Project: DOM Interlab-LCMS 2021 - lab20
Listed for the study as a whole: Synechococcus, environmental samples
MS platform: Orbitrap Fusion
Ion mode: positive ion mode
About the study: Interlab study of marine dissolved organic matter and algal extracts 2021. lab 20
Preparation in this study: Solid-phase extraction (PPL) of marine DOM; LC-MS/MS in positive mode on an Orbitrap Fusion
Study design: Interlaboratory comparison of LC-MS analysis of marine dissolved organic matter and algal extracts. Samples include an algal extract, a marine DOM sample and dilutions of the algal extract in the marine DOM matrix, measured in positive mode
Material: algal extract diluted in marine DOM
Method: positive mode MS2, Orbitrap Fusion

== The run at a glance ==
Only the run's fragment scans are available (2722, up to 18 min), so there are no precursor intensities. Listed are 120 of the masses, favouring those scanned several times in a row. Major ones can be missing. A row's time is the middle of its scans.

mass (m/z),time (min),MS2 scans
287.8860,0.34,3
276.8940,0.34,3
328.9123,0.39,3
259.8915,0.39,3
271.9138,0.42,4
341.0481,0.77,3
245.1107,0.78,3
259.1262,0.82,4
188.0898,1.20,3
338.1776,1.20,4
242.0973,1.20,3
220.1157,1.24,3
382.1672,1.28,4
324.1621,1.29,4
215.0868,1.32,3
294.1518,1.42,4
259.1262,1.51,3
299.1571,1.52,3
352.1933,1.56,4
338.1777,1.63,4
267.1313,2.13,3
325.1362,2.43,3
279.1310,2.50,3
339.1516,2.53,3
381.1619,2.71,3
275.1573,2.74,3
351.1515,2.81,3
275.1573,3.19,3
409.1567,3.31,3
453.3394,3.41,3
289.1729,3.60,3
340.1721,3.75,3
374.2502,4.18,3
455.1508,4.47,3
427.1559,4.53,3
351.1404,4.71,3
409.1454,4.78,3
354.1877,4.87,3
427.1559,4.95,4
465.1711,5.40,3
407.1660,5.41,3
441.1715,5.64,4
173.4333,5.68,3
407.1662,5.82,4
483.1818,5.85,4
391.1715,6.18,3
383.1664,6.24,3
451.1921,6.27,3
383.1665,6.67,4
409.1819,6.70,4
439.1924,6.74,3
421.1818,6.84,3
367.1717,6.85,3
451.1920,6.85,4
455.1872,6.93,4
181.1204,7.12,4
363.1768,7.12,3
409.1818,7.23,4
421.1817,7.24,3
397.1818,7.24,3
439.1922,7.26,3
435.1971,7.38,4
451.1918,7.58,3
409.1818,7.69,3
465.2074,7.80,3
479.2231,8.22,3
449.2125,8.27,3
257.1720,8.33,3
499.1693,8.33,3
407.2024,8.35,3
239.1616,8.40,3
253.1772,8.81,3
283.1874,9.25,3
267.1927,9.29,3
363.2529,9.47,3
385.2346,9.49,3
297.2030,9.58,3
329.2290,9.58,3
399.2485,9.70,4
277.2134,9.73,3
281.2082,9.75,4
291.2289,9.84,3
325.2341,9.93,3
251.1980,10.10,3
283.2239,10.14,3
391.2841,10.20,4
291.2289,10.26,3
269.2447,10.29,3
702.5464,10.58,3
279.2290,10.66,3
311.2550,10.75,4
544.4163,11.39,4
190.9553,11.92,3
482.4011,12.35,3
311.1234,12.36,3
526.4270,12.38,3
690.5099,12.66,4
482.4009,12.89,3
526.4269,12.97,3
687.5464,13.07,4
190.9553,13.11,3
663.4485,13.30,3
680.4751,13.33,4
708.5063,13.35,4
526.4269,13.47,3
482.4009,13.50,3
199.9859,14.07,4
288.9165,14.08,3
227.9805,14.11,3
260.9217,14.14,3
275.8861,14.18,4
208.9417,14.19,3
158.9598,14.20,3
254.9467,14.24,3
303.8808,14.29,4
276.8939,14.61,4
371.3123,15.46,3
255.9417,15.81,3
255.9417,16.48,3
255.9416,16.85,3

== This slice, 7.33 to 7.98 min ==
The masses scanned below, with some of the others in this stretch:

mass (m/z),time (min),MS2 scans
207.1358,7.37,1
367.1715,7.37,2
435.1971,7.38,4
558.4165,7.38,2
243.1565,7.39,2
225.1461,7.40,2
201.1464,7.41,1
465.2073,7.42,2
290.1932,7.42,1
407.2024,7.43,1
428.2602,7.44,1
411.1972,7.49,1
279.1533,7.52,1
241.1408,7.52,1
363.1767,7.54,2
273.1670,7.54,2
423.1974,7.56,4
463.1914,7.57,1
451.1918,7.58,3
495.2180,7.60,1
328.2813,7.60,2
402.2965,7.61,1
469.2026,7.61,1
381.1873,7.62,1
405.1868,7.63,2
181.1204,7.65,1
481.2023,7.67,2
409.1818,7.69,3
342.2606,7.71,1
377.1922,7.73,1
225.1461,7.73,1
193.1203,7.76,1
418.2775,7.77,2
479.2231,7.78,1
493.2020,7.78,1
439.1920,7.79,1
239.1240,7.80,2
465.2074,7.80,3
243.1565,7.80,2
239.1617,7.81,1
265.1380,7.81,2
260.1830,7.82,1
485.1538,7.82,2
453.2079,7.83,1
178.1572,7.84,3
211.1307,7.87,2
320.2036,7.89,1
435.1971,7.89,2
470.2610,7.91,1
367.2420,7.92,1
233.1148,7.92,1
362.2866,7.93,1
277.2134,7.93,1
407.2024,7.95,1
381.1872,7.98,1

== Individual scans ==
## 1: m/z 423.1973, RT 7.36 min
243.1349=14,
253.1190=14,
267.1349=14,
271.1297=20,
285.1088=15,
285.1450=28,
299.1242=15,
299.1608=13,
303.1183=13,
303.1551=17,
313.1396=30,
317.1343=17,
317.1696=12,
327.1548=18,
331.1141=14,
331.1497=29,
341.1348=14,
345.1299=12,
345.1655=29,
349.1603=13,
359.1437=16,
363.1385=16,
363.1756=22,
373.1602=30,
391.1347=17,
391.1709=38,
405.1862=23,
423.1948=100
Likely formula C22H30O8 ([M+H]+, ion C22H31O8+).
Assigned peaks:
243.1349 C16H19O2+
271.1297 C17H19O3+
285.1450 C18H21O3+
299.1608 C19H23O3+
303.1183 C17H19O5+
303.1551 C18H23O4+
313.1396 C19H21O4+
317.1343 C18H21O5+
327.1548 C20H23O4+
331.1497 C19H23O5+ (loss of C3H8O3)
341.1348 C20H21O5+
345.1299 C19H21O6+
345.1655 C20H25O5+ (loss of C2H6O3)
349.1603 C19H25O6+ (loss of C3H6O2)
359.1437 C20H23O6+
363.1385 C19H23O7+ (loss of C3H8O)
363.1756 C20H27O6+ (loss of C2H4O2)
373.1602 C21H25O6+
391.1709 C21H27O7+ (loss of CH4O)
405.1862 C22H29O7+ (loss of H2O)
423.1948 precursor

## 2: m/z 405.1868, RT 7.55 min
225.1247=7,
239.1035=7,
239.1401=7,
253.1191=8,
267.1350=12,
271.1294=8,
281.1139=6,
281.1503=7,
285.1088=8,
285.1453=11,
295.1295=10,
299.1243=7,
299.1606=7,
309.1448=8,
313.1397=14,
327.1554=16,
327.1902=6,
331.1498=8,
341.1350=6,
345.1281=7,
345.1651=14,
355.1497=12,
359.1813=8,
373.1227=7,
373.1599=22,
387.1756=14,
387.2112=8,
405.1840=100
Ion formula C22H29O7+; adduct and structure open.
Assigned peaks:
225.1247 C16H17O+
239.1035 C16H15O2+
239.1401 C17H19O+
253.1191 C17H17O2+
267.1350 C18H19O2+
271.1294 C17H19O3+
281.1503 C19H21O2+
285.1088 C17H17O4+
285.1453 C18H21O3+
295.1295 C19H19O3+
299.1243 C18H19O4+
299.1606 C19H23O3+
309.1448 C20H21O3+
313.1397 C19H21O4+ (loss of C3H8O3)
327.1554 C20H23O4+ (loss of C2H6O3)
331.1498 C19H23O5+ (loss of C3H6O2)
341.1350 C20H21O5+
345.1651 C20H25O5+ (loss of C2H4O2)
355.1497 C21H23O5+
359.1813 C21H27O5+ (loss of CH2O2)
373.1599 C21H25O6+ (loss of CH4O)
387.1756 C22H27O6+ (loss of H2O)
405.1840 precursor

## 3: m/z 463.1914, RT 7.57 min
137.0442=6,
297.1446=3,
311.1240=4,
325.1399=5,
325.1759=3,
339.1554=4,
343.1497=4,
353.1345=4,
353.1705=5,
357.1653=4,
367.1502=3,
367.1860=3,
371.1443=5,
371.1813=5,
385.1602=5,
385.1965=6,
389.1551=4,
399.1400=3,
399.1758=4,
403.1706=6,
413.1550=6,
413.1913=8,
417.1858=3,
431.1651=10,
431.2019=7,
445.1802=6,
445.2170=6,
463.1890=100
Ion formula C24H31O9+; adduct and structure open.
Assigned peaks:
297.1446 C19H21O3+
311.1240 C19H19O4+
325.1399 C20H21O4+
325.1759 C21H25O3+
339.1554 C21H23O4+
343.1497 C20H23O5+
353.1345 C21H21O5+
353.1705 C22H25O4+
357.1653 C21H25O5+
367.1502 C22H23O5+
367.1860 C23H27O4+ (loss of CH4O5)
371.1443 C21H23O6+ (loss of C3H8O3)
371.1813 C22H27O5+ (loss of C2H4O4)
385.1602 C22H25O6+ (loss of C2H6O3)
385.1965 C23H29O5+ (loss of CH2O4)
389.1551 C21H25O7+ (loss of C3H6O2)
399.1400 C22H23O7+
399.1758 C23H27O6+ (loss of CH2O2 + H2O)
403.1706 C22H27O7+ (loss of C2H4O2)
413.1550 C23H25O7+
417.1858 C23H29O7+ (loss of CH2O2)
431.1651 C23H27O8+ (loss of CH4O)
445.1802 C24H29O8+ (loss of H2O)
463.1890 precursor

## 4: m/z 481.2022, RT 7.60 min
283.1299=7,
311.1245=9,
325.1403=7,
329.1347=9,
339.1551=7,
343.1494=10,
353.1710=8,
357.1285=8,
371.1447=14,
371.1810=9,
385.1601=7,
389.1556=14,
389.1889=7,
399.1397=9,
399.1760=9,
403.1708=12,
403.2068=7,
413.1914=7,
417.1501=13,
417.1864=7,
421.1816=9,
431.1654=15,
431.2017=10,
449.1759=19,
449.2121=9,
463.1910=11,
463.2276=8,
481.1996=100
Ion formula C24H33O10+; adduct and structure open. This ion alone may not settle the call.
Assigned peaks:
283.1299 C18H19O3+
329.1347 C19H21O5+
339.1551 C21H23O4+
343.1494 C20H23O5+
353.1710 C22H25O4+
371.1447 C21H23O6+
371.1810 C22H27O5+
385.1601 C22H25O6+
389.1556 C21H25O7+ (loss of C3H8O3)
399.1397 C22H23O7+
399.1760 C23H27O6+
403.1708 C22H27O7+ (loss of C2H6O3)
403.2068 C23H31O6+ (loss of CH2O4)
417.1501 C22H25O8+
417.1864 C23H29O7+ (loss of CH2O2 + H2O)
421.1816 C22H29O8+ (loss of C2H4O2)
431.1654 C23H27O8+
449.1759 C23H29O9+ (loss of CH4O)
463.1910 C24H31O9+ (loss of H2O)
481.1996 precursor

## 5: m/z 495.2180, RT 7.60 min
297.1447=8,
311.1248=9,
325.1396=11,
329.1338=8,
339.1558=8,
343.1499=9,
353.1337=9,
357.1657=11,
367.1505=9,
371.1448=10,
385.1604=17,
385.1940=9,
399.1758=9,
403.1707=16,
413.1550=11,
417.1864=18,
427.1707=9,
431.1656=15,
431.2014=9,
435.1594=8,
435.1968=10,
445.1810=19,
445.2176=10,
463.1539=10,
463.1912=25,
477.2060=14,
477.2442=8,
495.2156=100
Losses from the precursor: H2O to 477.2060, CH4O to 463.1912, C2H4O2 to 435.1968, CH2O2 + H2O to 431.2014. Candidate ion formulas, none certain: C26H31N4O6+, score 0.10. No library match.

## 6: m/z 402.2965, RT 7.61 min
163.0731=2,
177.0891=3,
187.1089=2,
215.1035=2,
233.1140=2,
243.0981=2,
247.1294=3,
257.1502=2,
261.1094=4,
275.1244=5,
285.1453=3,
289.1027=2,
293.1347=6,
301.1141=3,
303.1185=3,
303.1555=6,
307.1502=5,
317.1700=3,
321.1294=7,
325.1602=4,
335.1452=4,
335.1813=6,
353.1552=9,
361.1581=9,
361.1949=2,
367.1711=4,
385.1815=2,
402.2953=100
Tentative composition C25H40NO3+.

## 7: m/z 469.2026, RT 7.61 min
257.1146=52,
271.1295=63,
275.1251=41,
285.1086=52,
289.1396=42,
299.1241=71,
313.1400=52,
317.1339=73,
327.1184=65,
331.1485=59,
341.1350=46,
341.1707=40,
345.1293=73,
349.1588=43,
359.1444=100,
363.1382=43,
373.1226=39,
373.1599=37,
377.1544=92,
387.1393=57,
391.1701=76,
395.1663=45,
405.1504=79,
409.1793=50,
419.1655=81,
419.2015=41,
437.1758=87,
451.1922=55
Likely formula C23H32O10 ([M+H]+, ion C23H33O10+).
Assigned peaks:
257.1146 C16H17O3+
271.1295 C17H19O3+
275.1251 C16H19O4+
289.1396 C17H21O4+
317.1339 C18H21O5+
341.1350 C20H21O5+
341.1707 C21H25O4+
359.1444 C20H23O6+
373.1226 C20H21O7+
373.1599 C21H25O6+
377.1544 C20H25O7+ (loss of C3H8O3)
387.1393 C21H23O7+
391.1701 C21H27O7+ (loss of C2H6O3)
395.1663 C20H27O8+ (loss of C3H6O2)
405.1504 C21H25O8+
419.1655 C22H27O8+
437.1758 C22H29O9+ (loss of CH4O)
451.1922 C23H31O9+ (loss of H2O)

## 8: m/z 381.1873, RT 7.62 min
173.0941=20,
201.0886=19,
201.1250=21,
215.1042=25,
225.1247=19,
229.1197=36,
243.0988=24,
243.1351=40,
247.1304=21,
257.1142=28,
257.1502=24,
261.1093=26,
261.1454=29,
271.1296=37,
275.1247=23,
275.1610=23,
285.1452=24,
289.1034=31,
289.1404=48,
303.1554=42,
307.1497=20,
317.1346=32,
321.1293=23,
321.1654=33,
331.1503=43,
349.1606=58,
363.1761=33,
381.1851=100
Likely formula C20H28O7 ([M+H]+, ion C20H29O7+).
Assigned peaks:
173.0941 C12H13O+
201.0886 C13H13O2+
201.1250 C14H17O+
215.1042 C14H15O2+
229.1197 C15H17O2+
243.1351 C16H19O2+
247.1304 C15H19O3+
257.1502 C17H21O2+
261.1093 C15H17O4+
261.1454 C16H21O3+
271.1296 C17H19O3+
275.1247 C16H19O4+
275.1610 C17H23O3+
285.1452 C18H21O3+
289.1404 C17H21O4+ (loss of C3H8O3)
303.1554 C18H23O4+ (loss of C2H6O3)
307.1497 C17H23O5+ (loss of C3H6O2)
317.1346 C18H21O5+
321.1293 C17H21O6+ (loss of C3H8O)
321.1654 C18H25O5+ (loss of C2H4O2)
331.1503 C19H23O5+
349.1606 C19H25O6+ (loss of CH4O)
363.1761 C20H27O6+ (loss of H2O)
381.1851 precursor

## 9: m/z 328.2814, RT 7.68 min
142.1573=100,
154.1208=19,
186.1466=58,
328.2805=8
Ion formula C19H38NO3+; adduct and structure open.
Assigned peaks:
142.1573 C9H20N+
154.1208 C9H16NO+
186.1466 C10H20NO2+
328.2805 precursor

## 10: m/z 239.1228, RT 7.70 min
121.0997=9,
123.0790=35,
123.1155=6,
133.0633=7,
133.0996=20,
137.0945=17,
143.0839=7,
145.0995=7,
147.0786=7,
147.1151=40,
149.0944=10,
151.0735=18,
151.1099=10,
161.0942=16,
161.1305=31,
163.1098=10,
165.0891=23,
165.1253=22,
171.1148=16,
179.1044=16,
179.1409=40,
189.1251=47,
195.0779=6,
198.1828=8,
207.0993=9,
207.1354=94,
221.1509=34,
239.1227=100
Tentative composition C11H20NaO4+. This spectrum alone may not be enough to confirm it.

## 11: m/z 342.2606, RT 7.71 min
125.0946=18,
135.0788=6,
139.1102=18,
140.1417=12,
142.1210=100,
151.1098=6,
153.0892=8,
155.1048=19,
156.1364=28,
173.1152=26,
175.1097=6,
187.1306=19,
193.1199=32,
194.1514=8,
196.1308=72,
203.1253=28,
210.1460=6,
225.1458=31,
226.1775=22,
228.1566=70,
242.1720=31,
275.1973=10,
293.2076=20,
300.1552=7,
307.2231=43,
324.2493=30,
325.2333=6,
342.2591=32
Tentative composition C19H36NO4+.
Assigned peaks:
125.0946 C8H13O+
135.0788 C9H11O+
139.1102 C9H15O+
140.1417 C9H18N+
142.1210 C8H16NO+
151.1098 C10H15O+
153.0892 C9H13O2+
155.1048 C9H15O2+
156.1364 C9H18NO+
173.1152 C9H17O3+
175.1097 C12H15O+
187.1306 C10H19O3+
194.1514 C12H20NO+
196.1308 C11H18NO2+
203.1253 C10H19O4+
210.1460 C12H20NO2+
225.1458 C13H21O3+
226.1775 C13H24NO2+
228.1566 C12H22NO3+
242.1720 C13H24NO3+
275.1973 C18H27O2+
293.2076 C18H29O3+
307.2231 C19H31O3+ (loss of H2O + NH3)
324.2493 C19H34NO3+ (loss of H2O)
325.2333 C19H33O4+ (loss of NH3)
342.2591 precursor

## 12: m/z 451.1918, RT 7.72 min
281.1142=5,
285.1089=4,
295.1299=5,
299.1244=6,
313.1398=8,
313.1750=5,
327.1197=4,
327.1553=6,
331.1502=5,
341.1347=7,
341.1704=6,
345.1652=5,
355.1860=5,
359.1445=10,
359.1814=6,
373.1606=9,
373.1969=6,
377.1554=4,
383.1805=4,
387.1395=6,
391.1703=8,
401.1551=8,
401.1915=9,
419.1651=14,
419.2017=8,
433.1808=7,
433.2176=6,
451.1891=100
Appears at about the same time as scan 7, and together they fit one molecule, C23H32O10, as [M+H]+ there and [M+H-H2O]+ here. So this ion is probably C23H31O9+.
Assigned peaks:
285.1089 C17H17O4+
299.1244 C18H19O4+
313.1398 C19H21O4+
327.1553 C20H23O4+
331.1502 C19H23O5+
341.1347 C20H21O5+
341.1704 C21H25O4+
345.1652 C20H25O5+
355.1860 C22H27O4+ (loss of CH4O5)
359.1445 C20H23O6+ (loss of C3H8O3)
359.1814 C21H27O5+ (loss of C2H4O4)
373.1606 C21H25O6+ (loss of C2H6O3)
373.1969 C22H29O5+ (loss of CH2O4)
377.1554 C20H25O7+ (loss of C3H6O2)
387.1395 C21H23O7+
391.1703 C21H27O7+ (loss of C2H4O2)
401.1551 C22H25O7+
419.1651 C22H27O8+ (loss of CH4O)
433.1808 C23H29O8+ (loss of H2O)
451.1891 precursor

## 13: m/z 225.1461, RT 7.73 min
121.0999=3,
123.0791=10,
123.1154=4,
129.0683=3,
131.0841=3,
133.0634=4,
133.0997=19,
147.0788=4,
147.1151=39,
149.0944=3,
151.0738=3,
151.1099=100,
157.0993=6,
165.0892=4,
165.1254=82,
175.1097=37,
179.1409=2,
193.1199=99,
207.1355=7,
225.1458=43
Ion formula C13H21O3+; adduct and structure open.
Assigned peaks:
123.0791 C8H11O+
133.0997 C10H13+ (loss of C3H8O3)
147.0788 C10H11O+
147.1151 C11H15+ (loss of C2H6O3)
151.1099 C10H15O+ (loss of C3H6O2)
157.0993 C12H13+
165.0892 C10H13O2+ (loss of C3H8O)
165.1254 C11H17O+ (loss of C2H4O2)
175.1097 C12H15O+
193.1199 C12H17O2+ (loss of CH4O)
207.1355 C13H19O2+ (loss of H2O)
225.1458 precursor

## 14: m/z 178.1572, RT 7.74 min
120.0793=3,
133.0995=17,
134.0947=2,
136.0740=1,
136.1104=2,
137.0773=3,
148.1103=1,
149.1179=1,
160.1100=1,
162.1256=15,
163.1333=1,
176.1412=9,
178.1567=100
Likely formula C12H19N ([M+H]+, ion C12H20N+).
Candidates for C12H19N [M+H]+, with the chance of each:
2,6-Diisopropylaniline, CC(C)c1cccc(C(C)C)c1N (0.31)
none of these (0.69)
Assigned peaks:
120.0793 C8H10N+ (loss of C4H10)
133.0995 C10H13+ (loss of C2H7N)
134.0947 C9H12N+ (loss of C3H8)
136.1104 C9H14N+ (loss of C3H6)
148.1103 C10H14N+ (loss of C2H6)
162.1256 C11H16N+ (loss of CH4)
178.1567 precursor

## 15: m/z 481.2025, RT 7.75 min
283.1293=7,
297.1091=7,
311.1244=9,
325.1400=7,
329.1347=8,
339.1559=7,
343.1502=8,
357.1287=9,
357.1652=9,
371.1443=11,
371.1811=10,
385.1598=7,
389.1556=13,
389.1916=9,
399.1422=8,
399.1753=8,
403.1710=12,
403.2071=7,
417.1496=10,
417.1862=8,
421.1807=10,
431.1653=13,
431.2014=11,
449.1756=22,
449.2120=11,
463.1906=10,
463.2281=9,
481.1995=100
Best formula C24H32O10 as [M+H]+; not identified further.
Assigned peaks:
283.1293 C18H19O3+
329.1347 C19H21O5+
339.1559 C21H23O4+
343.1502 C20H23O5+
357.1652 C21H25O5+
371.1443 C21H23O6+
371.1811 C22H27O5+
385.1598 C22H25O6+
389.1556 C21H25O7+ (loss of C3H8O3)
389.1916 C22H29O6+ (loss of C2H4O4)
399.1753 C23H27O6+
403.1710 C22H27O7+ (loss of C2H6O3)
403.2071 C23H31O6+ (loss of CH2O4)
417.1496 C22H25O8+
417.1862 C23H29O7+ (loss of CH2O2 + H2O)
421.1807 C22H29O8+ (loss of C2H4O2)
431.1653 C23H27O8+
449.1756 C23H29O9+ (loss of CH4O)
463.1906 C24H31O9+ (loss of H2O)
481.1995 precursor

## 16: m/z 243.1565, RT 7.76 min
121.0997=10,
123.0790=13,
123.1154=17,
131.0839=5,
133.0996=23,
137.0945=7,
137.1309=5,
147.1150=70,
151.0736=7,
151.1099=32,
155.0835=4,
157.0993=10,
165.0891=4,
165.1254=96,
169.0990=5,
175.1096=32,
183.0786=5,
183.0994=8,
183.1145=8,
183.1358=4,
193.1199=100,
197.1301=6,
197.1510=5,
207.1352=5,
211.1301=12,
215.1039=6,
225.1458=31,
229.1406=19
Likely formula C13H22O4 ([M+H]+, ion C13H23O4+).
Assigned peaks:
121.0997 C9H13+
123.0790 C8H11O+
123.1154 C9H15+
131.0839 C10H11+
133.0996 C10H13+
137.0945 C9H13O+
137.1309 C10H17+
147.1150 C11H15+
151.1099 C10H15O+ (loss of C3H8O3)
155.0835 C12H11+
157.0993 C12H13+
165.0891 C10H13O2+
165.1254 C11H17O+ (loss of C2H6O3)
175.1096 C12H15O+
183.0994 C10H15O3+ (loss of C3H8O)
183.1358 C11H19O2+ (loss of C2H4O2)
193.1199 C12H17O2+
197.1510 C12H21O2+ (loss of CH2O2)
207.1352 C13H19O2+ (loss of 2 H2O)
211.1301 C12H19O3+ (loss of CH4O)
225.1458 C13H21O3+ (loss of H2O)
229.1406 C12H21O4+ (loss of CH2)

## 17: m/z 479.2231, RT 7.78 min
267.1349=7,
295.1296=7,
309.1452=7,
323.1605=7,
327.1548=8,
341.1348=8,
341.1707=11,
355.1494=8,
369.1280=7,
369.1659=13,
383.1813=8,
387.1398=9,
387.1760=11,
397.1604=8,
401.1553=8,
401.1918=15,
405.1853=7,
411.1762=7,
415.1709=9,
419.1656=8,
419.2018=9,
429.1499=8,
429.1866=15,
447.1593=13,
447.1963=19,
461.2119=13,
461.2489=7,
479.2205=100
Likely formula C25H34O9 ([M+H]+, ion C25H35O9+).
Assigned peaks:
267.1349 C18H19O2+
327.1548 C20H23O4+
341.1707 C21H25O4+
369.1659 C22H25O5+
383.1813 C23H27O5+
387.1760 C22H27O6+ (loss of C3H8O3)
397.1604 C23H25O6+
401.1553 C22H25O7+
401.1918 C23H29O6+ (loss of C2H6O3)
405.1853 C22H29O7+ (loss of C3H6O2)
411.1762 C24H27O6+
415.1709 C23H27O7+
419.1656 C22H27O8+ (loss of C3H8O)
419.2018 C23H31O7+ (loss of C2H4O2)
429.1866 C24H29O7+
447.1963 C24H31O8+ (loss of CH4O)
461.2119 C25H33O8+ (loss of H2O)
479.2205 precursor

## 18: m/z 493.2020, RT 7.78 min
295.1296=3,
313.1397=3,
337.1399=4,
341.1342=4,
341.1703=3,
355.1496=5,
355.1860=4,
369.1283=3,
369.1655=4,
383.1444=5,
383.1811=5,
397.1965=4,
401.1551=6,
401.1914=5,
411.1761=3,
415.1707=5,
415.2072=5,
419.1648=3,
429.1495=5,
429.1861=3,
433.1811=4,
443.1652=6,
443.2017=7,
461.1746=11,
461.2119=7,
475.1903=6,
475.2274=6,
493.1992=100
Ion formula C25H33O10+; adduct and structure open.
Assigned peaks:
295.1296 C19H19O3+
313.1397 C19H21O4+
341.1342 C20H21O5+
341.1703 C21H25O4+
355.1496 C21H23O5+
355.1860 C22H27O4+
369.1655 C22H25O5+
383.1444 C22H23O6+
383.1811 C23H27O5+
397.1965 C24H29O5+ (loss of CH4O5)
401.1551 C22H25O7+ (loss of C3H8O3)
401.1914 C23H29O6+ (loss of C2H4O4)
411.1761 C24H27O6+
415.1707 C23H27O7+ (loss of C2H6O3)
415.2072 C24H31O6+ (loss of CH2O4)
419.1648 C22H27O8+ (loss of C3H6O2)
429.1495 C23H25O8+
429.1861 C24H29O7+ (loss of CH2O2 + H2O)
433.1811 C23H29O8+ (loss of C2H4O2)
443.1652 C24H27O8+
461.1746 C24H29O9+ (loss of CH4O)
475.1903 C25H31O9+ (loss of H2O)
493.1992 precursor

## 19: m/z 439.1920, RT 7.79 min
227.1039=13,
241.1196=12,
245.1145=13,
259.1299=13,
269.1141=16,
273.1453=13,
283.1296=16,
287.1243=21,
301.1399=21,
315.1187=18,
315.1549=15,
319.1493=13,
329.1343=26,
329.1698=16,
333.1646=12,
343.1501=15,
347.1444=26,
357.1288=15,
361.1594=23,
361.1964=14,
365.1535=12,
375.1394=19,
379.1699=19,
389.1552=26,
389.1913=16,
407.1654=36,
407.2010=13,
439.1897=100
Likely formula C22H30O9 ([M+H]+, ion C22H31O9+).
Assigned peaks:
227.1039 C15H15O2+
241.1196 C16H17O2+
245.1145 C15H17O3+
259.1299 C16H19O3+
273.1453 C17H21O3+
287.1243 C17H19O4+
301.1399 C18H21O4+
315.1549 C19H23O4+
319.1493 C18H23O5+
329.1343 C19H21O5+
329.1698 C20H25O4+
343.1501 C20H23O5+
347.1444 C19H23O6+ (loss of C3H8O3)
357.1288 C20H21O6+
361.1594 C20H25O6+ (loss of C2H6O3)
361.1964 C21H29O5+ (loss of CH2O4)
375.1394 C20H23O7+
379.1699 C20H27O7+ (loss of C2H4O2)
389.1552 C21H25O7+
407.1654 C21H27O8+ (loss of CH4O)
439.1897 precursor

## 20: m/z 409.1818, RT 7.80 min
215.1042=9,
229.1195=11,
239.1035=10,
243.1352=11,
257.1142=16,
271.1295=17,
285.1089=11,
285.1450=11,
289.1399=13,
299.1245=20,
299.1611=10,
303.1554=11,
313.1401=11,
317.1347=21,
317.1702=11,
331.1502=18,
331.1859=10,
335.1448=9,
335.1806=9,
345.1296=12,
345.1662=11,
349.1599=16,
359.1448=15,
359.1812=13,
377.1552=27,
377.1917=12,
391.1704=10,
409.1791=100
Likely formula C21H28O8 ([M+H]+, ion C21H29O8+).
Assigned peaks:
215.1042 C14H15O2+
229.1195 C15H17O2+
243.1352 C16H19O2+
257.1142 C16H17O3+
271.1295 C17H19O3+
285.1450 C18H21O3+
289.1399 C17H21O4+
299.1245 C18H19O4+
299.1611 C19H23O3+
303.1554 C18H23O4+
313.1401 C19H21O4+
317.1347 C18H21O5+ (loss of C3H8O3)
317.1702 C19H25O4+ (loss of C2H4O4)
331.1502 C19H23O5+ (loss of C2H6O3)
331.1859 C20H27O4+ (loss of CH2O4)
335.1448 C18H23O6+ (loss of C3H6O2)
335.1806 C19H27O5+ (loss of C2H2O3)
345.1296 C19H21O6+
345.1662 C20H25O5+ (loss of CH2O2 + H2O)
349.1599 C19H25O6+ (loss of C2H4O2)
359.1448 C20H23O6+
377.1552 C20H25O7+ (loss of CH4O)
391.1704 C21H27O7+ (loss of H2O)
409.1791 precursor

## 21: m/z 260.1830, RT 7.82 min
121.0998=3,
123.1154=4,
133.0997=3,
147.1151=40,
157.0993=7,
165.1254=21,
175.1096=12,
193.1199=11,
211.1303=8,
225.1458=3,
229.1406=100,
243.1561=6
Appears at about the same time as scan 16, and the two masses fit one molecule, C13H22O4, as [M+H]+ there and [M+NH4]+ here. That would make the ion C13H26NO4+.
Assigned peaks:
123.1154 C9H15+
147.1151 C11H15+
157.0993 C12H13+
165.1254 C11H17O+
175.1096 C12H15O+
193.1199 C12H17O2+
211.1303 C12H19O3+
229.1406 C12H21O4+ (loss of CH5N)
243.1561 C13H23O4+ (loss of NH3)

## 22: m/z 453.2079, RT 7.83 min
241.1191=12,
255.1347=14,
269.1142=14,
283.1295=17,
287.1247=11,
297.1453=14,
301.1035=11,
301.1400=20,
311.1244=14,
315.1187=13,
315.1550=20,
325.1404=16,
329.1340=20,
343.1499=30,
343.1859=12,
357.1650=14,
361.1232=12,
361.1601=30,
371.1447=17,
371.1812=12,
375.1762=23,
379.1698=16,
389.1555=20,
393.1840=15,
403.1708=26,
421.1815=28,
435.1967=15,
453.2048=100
Tentative composition C23H33O9+.
Assigned peaks:
241.1191 C16H17O2+
255.1347 C17H19O2+
287.1247 C17H19O4+
301.1400 C18H21O4+
315.1550 C19H23O4+
325.1404 C20H21O4+
343.1499 C20H23O5+
343.1859 C21H27O4+
357.1650 C21H25O5+
361.1601 C20H25O6+ (loss of C3H8O3)
371.1447 C21H23O6+
371.1812 C22H27O5+
375.1762 C21H27O6+ (loss of C2H6O3)
379.1698 C20H27O7+ (loss of C3H6O2)
389.1555 C21H25O7+
403.1708 C22H27O7+
421.1815 C22H29O8+ (loss of CH4O)
435.1967 C23H31O8+ (loss of H2O)
453.2048 precursor

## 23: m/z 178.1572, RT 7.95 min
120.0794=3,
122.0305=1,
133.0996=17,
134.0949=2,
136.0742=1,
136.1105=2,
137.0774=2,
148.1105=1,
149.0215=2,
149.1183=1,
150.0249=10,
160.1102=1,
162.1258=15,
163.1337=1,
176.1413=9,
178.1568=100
Likely formula C12H19N ([M+H]+, ion C12H20N+). Class: Benzene and substituted derivatives.
Candidates for C12H19N [M+H]+, with the chance of each:
2,6-Diisopropylaniline, CC(C)c1cccc(C(C)C)c1N (0.30)
none of these (0.70)
Assigned peaks:
120.0794 C8H10N+ (loss of C4H10)
133.0996 C10H13+ (loss of C2H7N)
134.0949 C9H12N+ (loss of C3H8)
136.1105 C9H14N+ (loss of C3H6)
148.1105 C10H14N+ (loss of C2H6)
162.1258 C11H16N+ (loss of CH4)
178.1568 precursor

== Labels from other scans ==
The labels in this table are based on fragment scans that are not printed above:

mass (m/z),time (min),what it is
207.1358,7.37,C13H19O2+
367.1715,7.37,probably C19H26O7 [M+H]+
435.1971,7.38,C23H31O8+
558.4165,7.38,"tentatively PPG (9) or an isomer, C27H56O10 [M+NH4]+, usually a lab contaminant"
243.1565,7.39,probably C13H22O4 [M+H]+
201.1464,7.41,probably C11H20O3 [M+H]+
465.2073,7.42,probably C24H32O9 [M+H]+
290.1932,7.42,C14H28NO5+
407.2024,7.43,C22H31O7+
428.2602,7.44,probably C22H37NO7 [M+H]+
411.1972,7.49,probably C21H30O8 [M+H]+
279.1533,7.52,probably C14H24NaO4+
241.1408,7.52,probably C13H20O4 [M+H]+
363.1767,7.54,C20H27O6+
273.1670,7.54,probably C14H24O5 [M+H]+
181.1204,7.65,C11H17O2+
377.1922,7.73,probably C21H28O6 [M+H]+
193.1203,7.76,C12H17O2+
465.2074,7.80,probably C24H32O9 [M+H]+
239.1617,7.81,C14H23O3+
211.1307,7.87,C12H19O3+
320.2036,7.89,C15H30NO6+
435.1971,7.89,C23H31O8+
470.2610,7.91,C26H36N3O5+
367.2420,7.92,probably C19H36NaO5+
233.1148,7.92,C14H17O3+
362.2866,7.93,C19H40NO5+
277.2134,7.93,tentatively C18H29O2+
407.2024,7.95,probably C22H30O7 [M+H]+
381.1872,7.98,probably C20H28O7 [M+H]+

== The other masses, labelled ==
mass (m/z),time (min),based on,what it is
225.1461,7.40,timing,probably [M+H-H2O]+ of the molecule that gives 243.1565 (C13H22O4)
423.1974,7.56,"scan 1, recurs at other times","probably C22H30O8 [M+H]+ (perhaps background, or a peak's tail)"
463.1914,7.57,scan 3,C24H31O9+
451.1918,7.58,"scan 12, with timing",probably [M+H-H2O]+ of the molecule that gives 469.2026 (C23H32O10)
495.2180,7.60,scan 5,unknown
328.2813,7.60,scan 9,C19H38NO3+
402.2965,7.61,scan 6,tentatively C25H40NO3+
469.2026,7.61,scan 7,probably C23H32O10 [M+H]+
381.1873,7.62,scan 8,probably C20H28O7 [M+H]+
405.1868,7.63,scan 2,C22H29O7+
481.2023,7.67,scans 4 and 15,probably C24H32O10 [M+H]+
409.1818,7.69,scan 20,probably C21H28O8 [M+H]+
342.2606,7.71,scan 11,tentatively C19H36NO4+
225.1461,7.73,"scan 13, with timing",probably [M+H-H2O]+ of the molecule that gives 243.1565 (C13H22O4)
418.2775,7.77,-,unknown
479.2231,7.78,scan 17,probably C25H34O9 [M+H]+
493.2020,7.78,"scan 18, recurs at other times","C25H33O10+ (perhaps background, or a peak's tail)"
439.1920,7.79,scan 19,probably C22H30O9 [M+H]+
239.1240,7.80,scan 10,tentatively C11H20NaO4+
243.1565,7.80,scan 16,probably C13H22O4 [M+H]+
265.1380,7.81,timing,probably [M+Na]+ of the molecule that gives 243.1565 (C13H22O4)
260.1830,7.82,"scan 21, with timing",probably [M+NH4]+ of the molecule that gives 243.1565 (C13H22O4)
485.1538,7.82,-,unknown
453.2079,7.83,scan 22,tentatively C23H33O9+
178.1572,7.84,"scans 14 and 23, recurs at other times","probably C12H19N [M+H]+ (perhaps background, or a peak's tail)"

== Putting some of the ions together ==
- At 7.39 min, 2 masses probably come from one molecule, C13H22O4: 243.1565 [M+H]+ and 225.1461 [M+H-H2O]+.
- At 7.61 min, 2 masses probably come from one molecule, C23H32O10: 469.2026 [M+H]+ and 451.1918 [M+H-H2O]+.
- At 7.80 min, 4 masses probably come from one molecule, C13H22O4: 243.1565 [M+H]+, 265.1380 [M+Na]+, 260.1830 [M+NH4]+ and 225.1461 [M+H-H2O]+.